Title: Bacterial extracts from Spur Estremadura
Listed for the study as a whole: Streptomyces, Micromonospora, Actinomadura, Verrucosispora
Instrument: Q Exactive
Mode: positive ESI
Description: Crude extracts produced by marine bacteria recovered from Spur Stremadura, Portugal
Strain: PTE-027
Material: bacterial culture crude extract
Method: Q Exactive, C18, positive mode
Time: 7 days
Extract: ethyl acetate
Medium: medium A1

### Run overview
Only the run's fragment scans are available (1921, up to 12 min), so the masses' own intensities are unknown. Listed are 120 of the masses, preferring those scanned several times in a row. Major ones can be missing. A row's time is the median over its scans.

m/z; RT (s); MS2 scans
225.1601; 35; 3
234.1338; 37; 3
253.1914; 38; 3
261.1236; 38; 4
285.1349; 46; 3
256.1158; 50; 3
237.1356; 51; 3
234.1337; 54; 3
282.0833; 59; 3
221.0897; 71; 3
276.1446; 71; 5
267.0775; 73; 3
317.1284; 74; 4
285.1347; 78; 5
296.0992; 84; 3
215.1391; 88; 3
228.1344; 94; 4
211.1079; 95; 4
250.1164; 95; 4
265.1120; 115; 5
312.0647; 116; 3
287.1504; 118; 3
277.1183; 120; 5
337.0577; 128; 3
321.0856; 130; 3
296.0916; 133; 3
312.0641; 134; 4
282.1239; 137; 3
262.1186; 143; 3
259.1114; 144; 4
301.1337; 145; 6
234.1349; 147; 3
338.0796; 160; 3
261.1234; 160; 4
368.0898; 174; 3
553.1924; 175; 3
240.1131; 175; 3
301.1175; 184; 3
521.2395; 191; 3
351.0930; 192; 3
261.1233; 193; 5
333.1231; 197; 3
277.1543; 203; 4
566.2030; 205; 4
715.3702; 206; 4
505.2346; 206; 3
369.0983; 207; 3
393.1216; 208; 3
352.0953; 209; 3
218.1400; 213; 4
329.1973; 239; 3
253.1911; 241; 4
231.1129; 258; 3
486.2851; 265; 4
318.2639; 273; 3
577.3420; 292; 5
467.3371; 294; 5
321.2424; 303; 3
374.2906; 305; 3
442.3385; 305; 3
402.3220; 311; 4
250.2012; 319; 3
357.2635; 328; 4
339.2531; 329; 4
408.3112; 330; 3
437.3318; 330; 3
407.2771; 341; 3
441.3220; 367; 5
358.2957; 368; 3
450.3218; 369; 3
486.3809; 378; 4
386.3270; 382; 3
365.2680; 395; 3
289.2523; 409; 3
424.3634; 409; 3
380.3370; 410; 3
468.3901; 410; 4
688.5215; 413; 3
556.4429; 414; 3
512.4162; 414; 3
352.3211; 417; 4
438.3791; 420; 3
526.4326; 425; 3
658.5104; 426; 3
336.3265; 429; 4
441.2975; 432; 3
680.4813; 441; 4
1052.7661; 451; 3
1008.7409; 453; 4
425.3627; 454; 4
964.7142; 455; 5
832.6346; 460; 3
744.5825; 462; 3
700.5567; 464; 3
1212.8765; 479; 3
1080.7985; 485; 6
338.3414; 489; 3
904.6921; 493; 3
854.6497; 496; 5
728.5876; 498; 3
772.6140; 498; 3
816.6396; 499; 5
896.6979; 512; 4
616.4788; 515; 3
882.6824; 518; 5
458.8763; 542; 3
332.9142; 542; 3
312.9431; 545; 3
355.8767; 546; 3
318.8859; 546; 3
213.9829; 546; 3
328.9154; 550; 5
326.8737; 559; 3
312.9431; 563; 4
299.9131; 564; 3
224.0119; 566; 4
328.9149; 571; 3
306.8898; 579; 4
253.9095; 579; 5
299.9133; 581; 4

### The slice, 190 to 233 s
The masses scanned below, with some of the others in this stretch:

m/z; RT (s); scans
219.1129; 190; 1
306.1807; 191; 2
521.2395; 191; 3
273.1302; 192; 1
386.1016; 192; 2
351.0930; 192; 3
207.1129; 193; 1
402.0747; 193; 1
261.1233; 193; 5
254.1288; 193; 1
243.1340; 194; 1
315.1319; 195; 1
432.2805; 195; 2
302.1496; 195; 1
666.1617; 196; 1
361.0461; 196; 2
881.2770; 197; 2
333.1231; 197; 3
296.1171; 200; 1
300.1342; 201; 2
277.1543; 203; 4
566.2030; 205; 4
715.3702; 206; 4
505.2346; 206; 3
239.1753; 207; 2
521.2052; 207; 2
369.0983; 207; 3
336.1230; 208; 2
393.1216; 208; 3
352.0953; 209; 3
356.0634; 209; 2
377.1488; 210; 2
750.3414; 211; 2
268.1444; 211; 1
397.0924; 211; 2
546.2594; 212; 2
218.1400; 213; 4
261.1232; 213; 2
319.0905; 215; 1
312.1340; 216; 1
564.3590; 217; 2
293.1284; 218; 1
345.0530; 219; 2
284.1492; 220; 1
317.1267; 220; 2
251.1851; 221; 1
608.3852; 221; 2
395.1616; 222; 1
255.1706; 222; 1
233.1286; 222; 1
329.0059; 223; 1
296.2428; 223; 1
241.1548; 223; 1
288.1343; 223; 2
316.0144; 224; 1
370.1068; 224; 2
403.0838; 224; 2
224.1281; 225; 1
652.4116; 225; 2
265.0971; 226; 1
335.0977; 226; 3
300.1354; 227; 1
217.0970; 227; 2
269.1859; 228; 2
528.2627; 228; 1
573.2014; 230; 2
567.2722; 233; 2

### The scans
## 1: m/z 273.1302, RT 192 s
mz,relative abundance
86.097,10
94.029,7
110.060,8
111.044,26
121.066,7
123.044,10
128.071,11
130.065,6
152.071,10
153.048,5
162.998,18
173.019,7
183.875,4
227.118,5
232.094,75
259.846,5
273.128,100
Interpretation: Small ions: 130.065 C9H8N+, 121.066 C8H9O+. Formula: undetermined. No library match.

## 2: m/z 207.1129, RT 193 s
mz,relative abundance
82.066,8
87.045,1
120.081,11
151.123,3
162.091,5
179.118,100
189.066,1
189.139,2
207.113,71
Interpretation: Ion formula C11H15N2O2+; adduct and structure open. May be an in-source fragment. Confidence 0.99.
Fragment ions: 82.066 C5H8N+ loss of C6H7NO2; 120.081 C8H10N+ loss of C3H5NO2; 162.091 C10H12NO+ loss of CH3NO; 179.118 C10H15N2O+ loss of CO; 207.113 precursor

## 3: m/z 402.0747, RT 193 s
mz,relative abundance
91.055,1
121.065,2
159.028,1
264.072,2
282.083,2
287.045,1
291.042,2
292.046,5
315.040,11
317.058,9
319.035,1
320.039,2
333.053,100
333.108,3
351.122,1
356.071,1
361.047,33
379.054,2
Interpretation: Formula candidates: C18H16N3O6S+, score 0.77. The first would be C18H15N3O6S as [M+H]+. Under C18H16N3O6S+: assigned product ions: 361.047 C16H13N2O6S+, 333.053 C15H13N2O5S+, 317.058 C15H13N2O4S+. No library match.

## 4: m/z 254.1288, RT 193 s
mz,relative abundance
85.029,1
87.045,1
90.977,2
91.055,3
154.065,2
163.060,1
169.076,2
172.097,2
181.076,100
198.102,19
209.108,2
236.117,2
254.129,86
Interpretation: Ion C15H16N3O+, likely [M+H]+ of C15H15N3O; structure open. Confidence 0.93.
Candidates for C15H15N3O [M+H]+, with the chance of each: CCC(=O)NCc1nccc2c1[nH]c1ccccc12 (in silico), p=0.17; something else, p=0.83
Fragment ions: 181.076 C12H9N2+ loss of C3H7NO; 198.102 C12H12N3+ loss of C3H4O; 254.129 precursor

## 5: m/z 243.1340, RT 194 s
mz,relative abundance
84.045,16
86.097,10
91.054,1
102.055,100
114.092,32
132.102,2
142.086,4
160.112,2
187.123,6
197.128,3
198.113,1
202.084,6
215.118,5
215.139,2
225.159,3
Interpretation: Tentative composition C11H19N2O4+. Confidence 0.74. Class: Carboxylic acids and derivatives.
Fragment ions: 84.045 C4H6NO+ loss of C7H13NO3; 86.097 C5H12N+ loss of C6H7NO4; 102.055 C4H8NO2+ loss of C7H11NO2; 114.092 C6H12NO+ loss of C5H7NO3; 142.086 C7H12NO2+ loss of C4H7NO2

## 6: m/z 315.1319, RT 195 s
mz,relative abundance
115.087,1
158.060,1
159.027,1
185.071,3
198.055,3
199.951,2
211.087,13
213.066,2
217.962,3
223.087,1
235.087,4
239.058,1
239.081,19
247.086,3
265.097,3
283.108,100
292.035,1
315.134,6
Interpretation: Ion C17H19N2O4+, likely [M+H]+ of C17H18N2O4; structure open. Confidence 0.98. Class: Harmala alkaloids.
Candidates for C17H18N2O4 [M+H]+, with the chance of each: COC(CC(=O)c1nccc2c1[nH]c1ccccc12)C(O)CO (in silico), p=0.18; something else, p=0.82
Fragment ions: 211.087 C13H11N2O+ loss of C4H8O3; 239.081 C14H11N2O2+ loss of C3H8O2; 283.108 C16H15N2O3+ loss of CH4O; 315.134 precursor

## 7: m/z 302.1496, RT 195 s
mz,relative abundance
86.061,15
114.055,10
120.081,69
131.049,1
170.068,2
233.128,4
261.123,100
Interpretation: Tentative composition C16H20N3O3+. This ion alone may not settle the call. Confidence 0.66.
Fragment ions: 86.061 C4H8NO+; 114.055 C5H8NO2+ loss of C11H12N2O; 120.081 C8H10N+ loss of C8H10N2O3; 233.128 C13H17N2O2+ loss of C3H3NO; 261.123 C14H17N2O3+ loss of C2H3N

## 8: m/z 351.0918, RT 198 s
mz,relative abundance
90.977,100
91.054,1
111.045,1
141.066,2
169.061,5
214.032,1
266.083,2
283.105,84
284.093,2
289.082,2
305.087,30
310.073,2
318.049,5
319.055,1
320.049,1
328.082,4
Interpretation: Neutral losses: CH2O2 to 305.087. Small ions: 169.061 C7H9N2O3+. Formula: undetermined. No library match.

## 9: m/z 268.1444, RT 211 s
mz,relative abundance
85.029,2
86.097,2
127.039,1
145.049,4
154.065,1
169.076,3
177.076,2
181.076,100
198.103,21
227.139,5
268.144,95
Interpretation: Ion C16H18N3O+, likely [M+H]+ of C16H17N3O; structure open. Confidence 0.92.
Fragment ions: 181.076 C12H9N2+ loss of C4H9NO; 198.103 C12H12N3+ loss of C4H6O; 268.144 precursor

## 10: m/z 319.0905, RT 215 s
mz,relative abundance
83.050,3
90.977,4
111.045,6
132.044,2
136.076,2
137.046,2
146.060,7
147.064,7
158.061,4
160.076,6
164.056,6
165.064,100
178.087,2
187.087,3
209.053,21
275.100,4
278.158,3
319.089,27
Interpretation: Small ions: 111.045 C6H7O2+. Formula candidates: C8H20N2O9P+, score 0.08. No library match.

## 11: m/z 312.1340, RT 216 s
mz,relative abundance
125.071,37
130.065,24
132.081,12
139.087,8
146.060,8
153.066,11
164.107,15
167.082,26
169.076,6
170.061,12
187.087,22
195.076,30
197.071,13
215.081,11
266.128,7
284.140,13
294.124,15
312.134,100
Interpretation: Ion C17H18N3O3+, likely [M+H]+ of C17H17N3O3; structure open. Confidence 0.88.
Fragment ions: 125.071 C6H9N2O+ loss of C11H9NO2; 130.065 C9H8N+ loss of C8H10N2O3; 132.081 C9H10N+ loss of C8H8N2O3; 139.087 C7H11N2O+ loss of C10H7NO2; 146.060 C9H8NO+ loss of C8H10N2O2; 153.066 C7H9N2O2+ loss of C10H9NO; 164.107 C10H14NO+ loss of C7H4N2O2; 167.082 C8H11N2O2+ loss of C9H7NO; 169.076 C11H9N2+ loss of C6H9NO3; 170.061 C11H8NO+ loss of C6H10N2O2; 187.087 C11H11N2O+ loss of C6H7NO2; 195.076 C9H11N2O3+ loss of C8H7N; 197.071 C12H9N2O+ loss of C5H9NO2; 215.081 C12H11N2O2+ loss of C5H7NO; 266.128 C16H16N3O+ loss of CH2O2; 284.140 C16H18N3O2+ loss of CO; 294.124 C17H16N3O2+ loss of H2O; 312.134 precursor

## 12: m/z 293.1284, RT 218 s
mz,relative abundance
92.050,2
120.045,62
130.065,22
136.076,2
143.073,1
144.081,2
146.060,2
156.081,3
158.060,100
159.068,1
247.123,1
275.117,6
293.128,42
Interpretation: Ion formula C18H17N2O2+; adduct and structure open. Confidence 1.00.
Fragment ions: 120.045 C7H6NO+ loss of C11H11NO; 130.065 C9H8N+ loss of C9H9NO2; 158.060 C10H8NO+ loss of C8H9NO; 275.117 C18H15N2O+ loss of H2O; 293.128 precursor

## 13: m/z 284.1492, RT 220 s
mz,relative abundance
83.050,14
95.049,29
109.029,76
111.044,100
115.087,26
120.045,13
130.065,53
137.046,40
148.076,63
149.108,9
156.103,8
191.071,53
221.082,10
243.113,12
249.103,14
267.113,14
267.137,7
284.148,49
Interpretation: C14H22NO5+ fits the precursor's mass; [M+H]+ of C14H21NO5. Structure not assigned.
Fragment ions: 83.050 C5H7O+; 95.049 C6H7O+ loss of C8H15NO4; 109.029 C6H5O2+ loss of C8H17NO3; 111.044 C6H7O2+ loss of C8H15NO3; 120.045 C7H6NO+ loss of C7H16O4; 130.065 C9H8N+; 148.076 C9H10NO+ loss of C5H12O4; 156.103 C8H14NO2+ loss of C6H8O3; 191.071 C11H11O3+; 221.082 C12H13O4+; 284.148 precursor

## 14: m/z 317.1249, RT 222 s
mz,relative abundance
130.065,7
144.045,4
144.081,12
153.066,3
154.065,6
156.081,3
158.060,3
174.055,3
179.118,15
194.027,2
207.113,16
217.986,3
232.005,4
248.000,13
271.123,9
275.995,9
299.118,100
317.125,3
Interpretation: Small ions: 144.081 C10H10N+, 130.065 C9H8N+. Formula: undetermined. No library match.

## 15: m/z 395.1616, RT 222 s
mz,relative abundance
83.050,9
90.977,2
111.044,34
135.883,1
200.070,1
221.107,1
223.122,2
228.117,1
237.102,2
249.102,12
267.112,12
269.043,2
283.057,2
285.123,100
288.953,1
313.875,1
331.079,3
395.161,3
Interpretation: Small ions: 111.044 C6H7O2+, 83.050 C5H7O+. Formula candidates: C22H23N2O5+, score 0.13. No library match.

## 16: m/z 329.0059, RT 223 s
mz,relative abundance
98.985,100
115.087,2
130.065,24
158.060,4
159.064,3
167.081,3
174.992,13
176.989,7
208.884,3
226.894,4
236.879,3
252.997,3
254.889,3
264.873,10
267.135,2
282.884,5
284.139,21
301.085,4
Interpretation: Reads as inorganic or metal-containing ion. This scan alone may not settle the call. Confidence 0.76.

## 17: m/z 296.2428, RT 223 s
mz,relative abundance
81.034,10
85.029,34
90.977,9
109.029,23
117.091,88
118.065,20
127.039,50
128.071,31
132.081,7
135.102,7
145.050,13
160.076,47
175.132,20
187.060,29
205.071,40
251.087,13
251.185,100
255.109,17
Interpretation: Tentative composition C14H34NO5+. This scan alone may not settle the call.

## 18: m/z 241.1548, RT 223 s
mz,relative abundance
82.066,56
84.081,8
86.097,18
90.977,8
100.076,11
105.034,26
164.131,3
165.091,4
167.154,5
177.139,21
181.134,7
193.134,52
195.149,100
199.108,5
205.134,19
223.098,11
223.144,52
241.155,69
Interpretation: Ion formula C12H21N2O3+; adduct and structure open. Confidence 1.00.
Fragment ions: 82.066 C5H8N+ loss of C7H13NO3; 84.081 C5H10N+ loss of C7H11NO3; 86.097 C5H12N+ loss of C7H9NO3; 100.076 C5H10NO+ loss of C7H11NO2; 105.034 C7H5O+; 165.091 C10H13O2+ loss of C2H8N2O; 167.154 C10H19N2+ loss of C2H2O3; 177.139 C11H17N2+ loss of CH2O2 + H2O; 181.134 C10H17N2O+ loss of C2H4O2; 193.134 C11H17N2O+ loss of CH4O2; 195.149 C11H19N2O+ loss of CH2O2; 199.108 C9H15N2O3+ loss of C3H6; 205.134 C12H17N2O+ loss of 2 H2O; 223.144 C12H19N2O2+ loss of H2O; 241.155 precursor

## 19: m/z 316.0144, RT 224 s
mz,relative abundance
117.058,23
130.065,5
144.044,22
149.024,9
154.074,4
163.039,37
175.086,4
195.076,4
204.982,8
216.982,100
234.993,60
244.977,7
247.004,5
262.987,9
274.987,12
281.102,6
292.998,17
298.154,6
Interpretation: Probably not a sample metabolite as such: calcium adduct ion, CaC10H13N2O5Cl+. Confidence 0.54.

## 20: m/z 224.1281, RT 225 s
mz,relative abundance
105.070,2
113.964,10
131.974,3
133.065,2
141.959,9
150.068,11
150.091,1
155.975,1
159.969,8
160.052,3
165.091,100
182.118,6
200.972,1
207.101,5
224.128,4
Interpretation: Level 3: C12H17NO3 | [M+H]+ | N-acetyl homoveratrylamine or isomer | COc1ccc(CCNC(C)=O)cc1OC.
Fragment ions: 105.070 C8H9+ loss of C4H9NO3; 133.065 C9H9O+ loss of C3H9NO2; 150.068 C9H10O2+•; 150.091 C9H12NO+ loss of C3H6O2; 165.091 C10H13O2+ loss of C2H5NO; 182.118 C10H16NO2+ loss of C2H2O; 207.101 C12H15O3+ loss of NH3; 224.128 precursor

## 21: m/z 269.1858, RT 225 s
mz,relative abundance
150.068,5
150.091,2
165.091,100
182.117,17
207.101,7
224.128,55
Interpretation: Tentative composition C14H25N2O3+. This scan alone may not settle the call. Confidence 0.74.
Fragment ions: 165.091 C10H13O2+ loss of C4H12N2O; 182.117 C10H16NO2+ loss of C4H9NO; 224.128 C12H18NO3+ loss of C2H7N

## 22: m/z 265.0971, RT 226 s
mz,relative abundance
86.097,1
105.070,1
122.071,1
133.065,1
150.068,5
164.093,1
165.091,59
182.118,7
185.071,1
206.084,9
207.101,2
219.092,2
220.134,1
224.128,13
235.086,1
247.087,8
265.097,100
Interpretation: Ion C16H13N2O2+, likely [M+H]+ of C16H12N2O2; structure open.

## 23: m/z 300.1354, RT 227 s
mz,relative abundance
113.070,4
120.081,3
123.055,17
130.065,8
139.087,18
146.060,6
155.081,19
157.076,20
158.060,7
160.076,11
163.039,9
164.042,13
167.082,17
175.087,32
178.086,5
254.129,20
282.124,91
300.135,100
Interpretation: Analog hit: a known compound | CC(C)CC1NC(=O)C2CC3(O)c4ccccc4NC3N2C1=O | [M+H]+ | delta -16.0313 | -CH4. Likely C16H17N3O3, observed as [M+H]+. Treat the relationship as a lead only.
Fragment ions: 120.081 C8H10N+ loss of C8H8N2O3; 123.055 C6H7N2O+ loss of C10H11NO2; 130.065 C9H8N+ loss of C7H10N2O3; 139.087 C7H11N2O+ loss of C9H7NO2; 146.060 C9H8NO+ loss of C7H10N2O2; 155.081 C7H11N2O2+ loss of C9H7NO; 157.076 C10H9N2+ loss of C6H9NO3; 158.060 C10H8NO+ loss of C6H10N2O2; 160.076 C10H10NO+ loss of C6H8N2O2; 167.082 C8H11N2O2+ loss of C8H7NO; 175.087 C10H11N2O+ loss of C6H7NO2; 254.129 C15H16N3O+ loss of CH2O2; 282.124 C16H16N3O2+ loss of H2O; 300.135 precursor

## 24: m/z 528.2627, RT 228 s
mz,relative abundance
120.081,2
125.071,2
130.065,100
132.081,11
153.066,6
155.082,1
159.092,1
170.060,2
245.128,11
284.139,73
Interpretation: Ion formula C30H34N5O4+; adduct and structure open. Confidence 0.96.
Fragment ions: 130.065 C9H8N+; 132.081 C9H10N+; 153.066 C7H9N2O2+; 245.128 C14H17N2O2+; 284.139 C16H18N3O2+

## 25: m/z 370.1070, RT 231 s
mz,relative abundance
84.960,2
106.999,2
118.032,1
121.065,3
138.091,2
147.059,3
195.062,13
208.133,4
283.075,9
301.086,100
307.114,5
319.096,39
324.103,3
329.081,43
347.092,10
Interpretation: Precursor ion composition C15H20N3O6S+; no structure assigned.
Fragment ions: 195.062 C5H11N2O6+ loss of C10H9NS; 283.075 C12H15N2O4S+ loss of C3H5NO2; 301.086 C12H17N2O5S+ loss of C3H3NO; 329.081 C13H17N2O6S+ loss of C2H3N

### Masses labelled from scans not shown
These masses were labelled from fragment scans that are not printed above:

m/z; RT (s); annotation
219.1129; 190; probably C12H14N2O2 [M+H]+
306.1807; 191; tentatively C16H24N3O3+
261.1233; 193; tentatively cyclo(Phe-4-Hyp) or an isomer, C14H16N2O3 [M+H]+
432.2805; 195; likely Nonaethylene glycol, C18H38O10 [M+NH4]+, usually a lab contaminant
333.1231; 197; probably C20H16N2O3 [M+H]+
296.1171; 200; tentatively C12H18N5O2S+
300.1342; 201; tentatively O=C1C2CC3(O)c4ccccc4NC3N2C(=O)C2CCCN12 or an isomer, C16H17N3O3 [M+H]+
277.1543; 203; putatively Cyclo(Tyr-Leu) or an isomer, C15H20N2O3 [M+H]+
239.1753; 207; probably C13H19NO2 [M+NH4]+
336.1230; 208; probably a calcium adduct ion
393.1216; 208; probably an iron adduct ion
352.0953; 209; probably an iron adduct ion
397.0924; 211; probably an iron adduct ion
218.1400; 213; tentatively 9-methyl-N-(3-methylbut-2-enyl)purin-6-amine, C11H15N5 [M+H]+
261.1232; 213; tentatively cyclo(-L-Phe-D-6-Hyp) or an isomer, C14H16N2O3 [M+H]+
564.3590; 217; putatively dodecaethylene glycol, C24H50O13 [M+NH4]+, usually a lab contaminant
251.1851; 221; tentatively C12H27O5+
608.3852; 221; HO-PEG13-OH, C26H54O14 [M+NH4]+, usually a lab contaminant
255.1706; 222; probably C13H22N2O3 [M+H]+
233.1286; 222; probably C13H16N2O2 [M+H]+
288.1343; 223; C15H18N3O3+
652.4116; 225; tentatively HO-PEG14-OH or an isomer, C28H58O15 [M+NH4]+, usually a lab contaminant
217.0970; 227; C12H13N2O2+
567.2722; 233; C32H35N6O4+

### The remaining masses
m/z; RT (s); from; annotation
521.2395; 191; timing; probably [2M+H]+ of the molecule that gives 261.1233 (tentatively cyclo(Phe-4-Hyp) or an isomer)
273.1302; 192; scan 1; not assigned
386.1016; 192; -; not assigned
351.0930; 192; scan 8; not assigned
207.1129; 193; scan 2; C11H15N2O2+
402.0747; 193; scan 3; not assigned
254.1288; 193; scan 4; probably C15H15N3O [M+H]+
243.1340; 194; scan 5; tentatively C11H19N2O4+
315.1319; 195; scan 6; probably C17H18N2O4 [M+H]+
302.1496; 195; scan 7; tentatively C16H20N3O3+
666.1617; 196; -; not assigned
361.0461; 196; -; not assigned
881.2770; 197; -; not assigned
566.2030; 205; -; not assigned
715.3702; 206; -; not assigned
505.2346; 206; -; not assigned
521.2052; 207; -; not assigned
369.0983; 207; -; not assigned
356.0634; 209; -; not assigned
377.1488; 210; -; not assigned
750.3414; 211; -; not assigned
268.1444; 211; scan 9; probably C16H17N3O [M+H]+
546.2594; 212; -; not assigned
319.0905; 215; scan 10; not assigned
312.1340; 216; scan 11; probably C17H17N3O3 [M+H]+
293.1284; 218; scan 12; C18H17N2O2+
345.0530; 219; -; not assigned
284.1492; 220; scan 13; probably C14H21NO5 [M+H]+
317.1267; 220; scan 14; not assigned
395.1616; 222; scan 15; not assigned
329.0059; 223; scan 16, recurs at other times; probably an inorganic or metal-containing ion (perhaps background, or a peak's tail)
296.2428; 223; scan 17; tentatively C14H34NO5+
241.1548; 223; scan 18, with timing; probably [M+NH4]+ of the molecule that gives 224.1281 (tentatively N-acetyl homoveratrylamine or an isomer)
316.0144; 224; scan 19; probably a calcium adduct ion
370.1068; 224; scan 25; C15H20N3O6S+
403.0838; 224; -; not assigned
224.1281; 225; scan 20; tentatively N-acetyl homoveratrylamine or an isomer, C12H17NO3 [M+H]+
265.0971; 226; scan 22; probably C16H12N2O2 [M+H]+
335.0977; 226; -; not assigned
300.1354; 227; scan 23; probably C16H17N3O3 [M+H]+
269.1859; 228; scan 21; tentatively C14H25N2O3+
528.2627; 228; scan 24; C30H34N5O4+
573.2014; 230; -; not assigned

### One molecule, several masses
- At 193 s, 2 masses probably come from one molecule, tentatively cyclo(Phe-4-Hyp) or an isomer (C14H16N2O3): 261.1233 [M+H]+ and 521.2395 [2M+H]+.
- At 225 s, 2 masses probably come from one molecule, tentatively N-acetyl homoveratrylamine or an isomer (C12H17NO3): 224.1281 [M+H]+ and 241.1548 [M+NH4]+.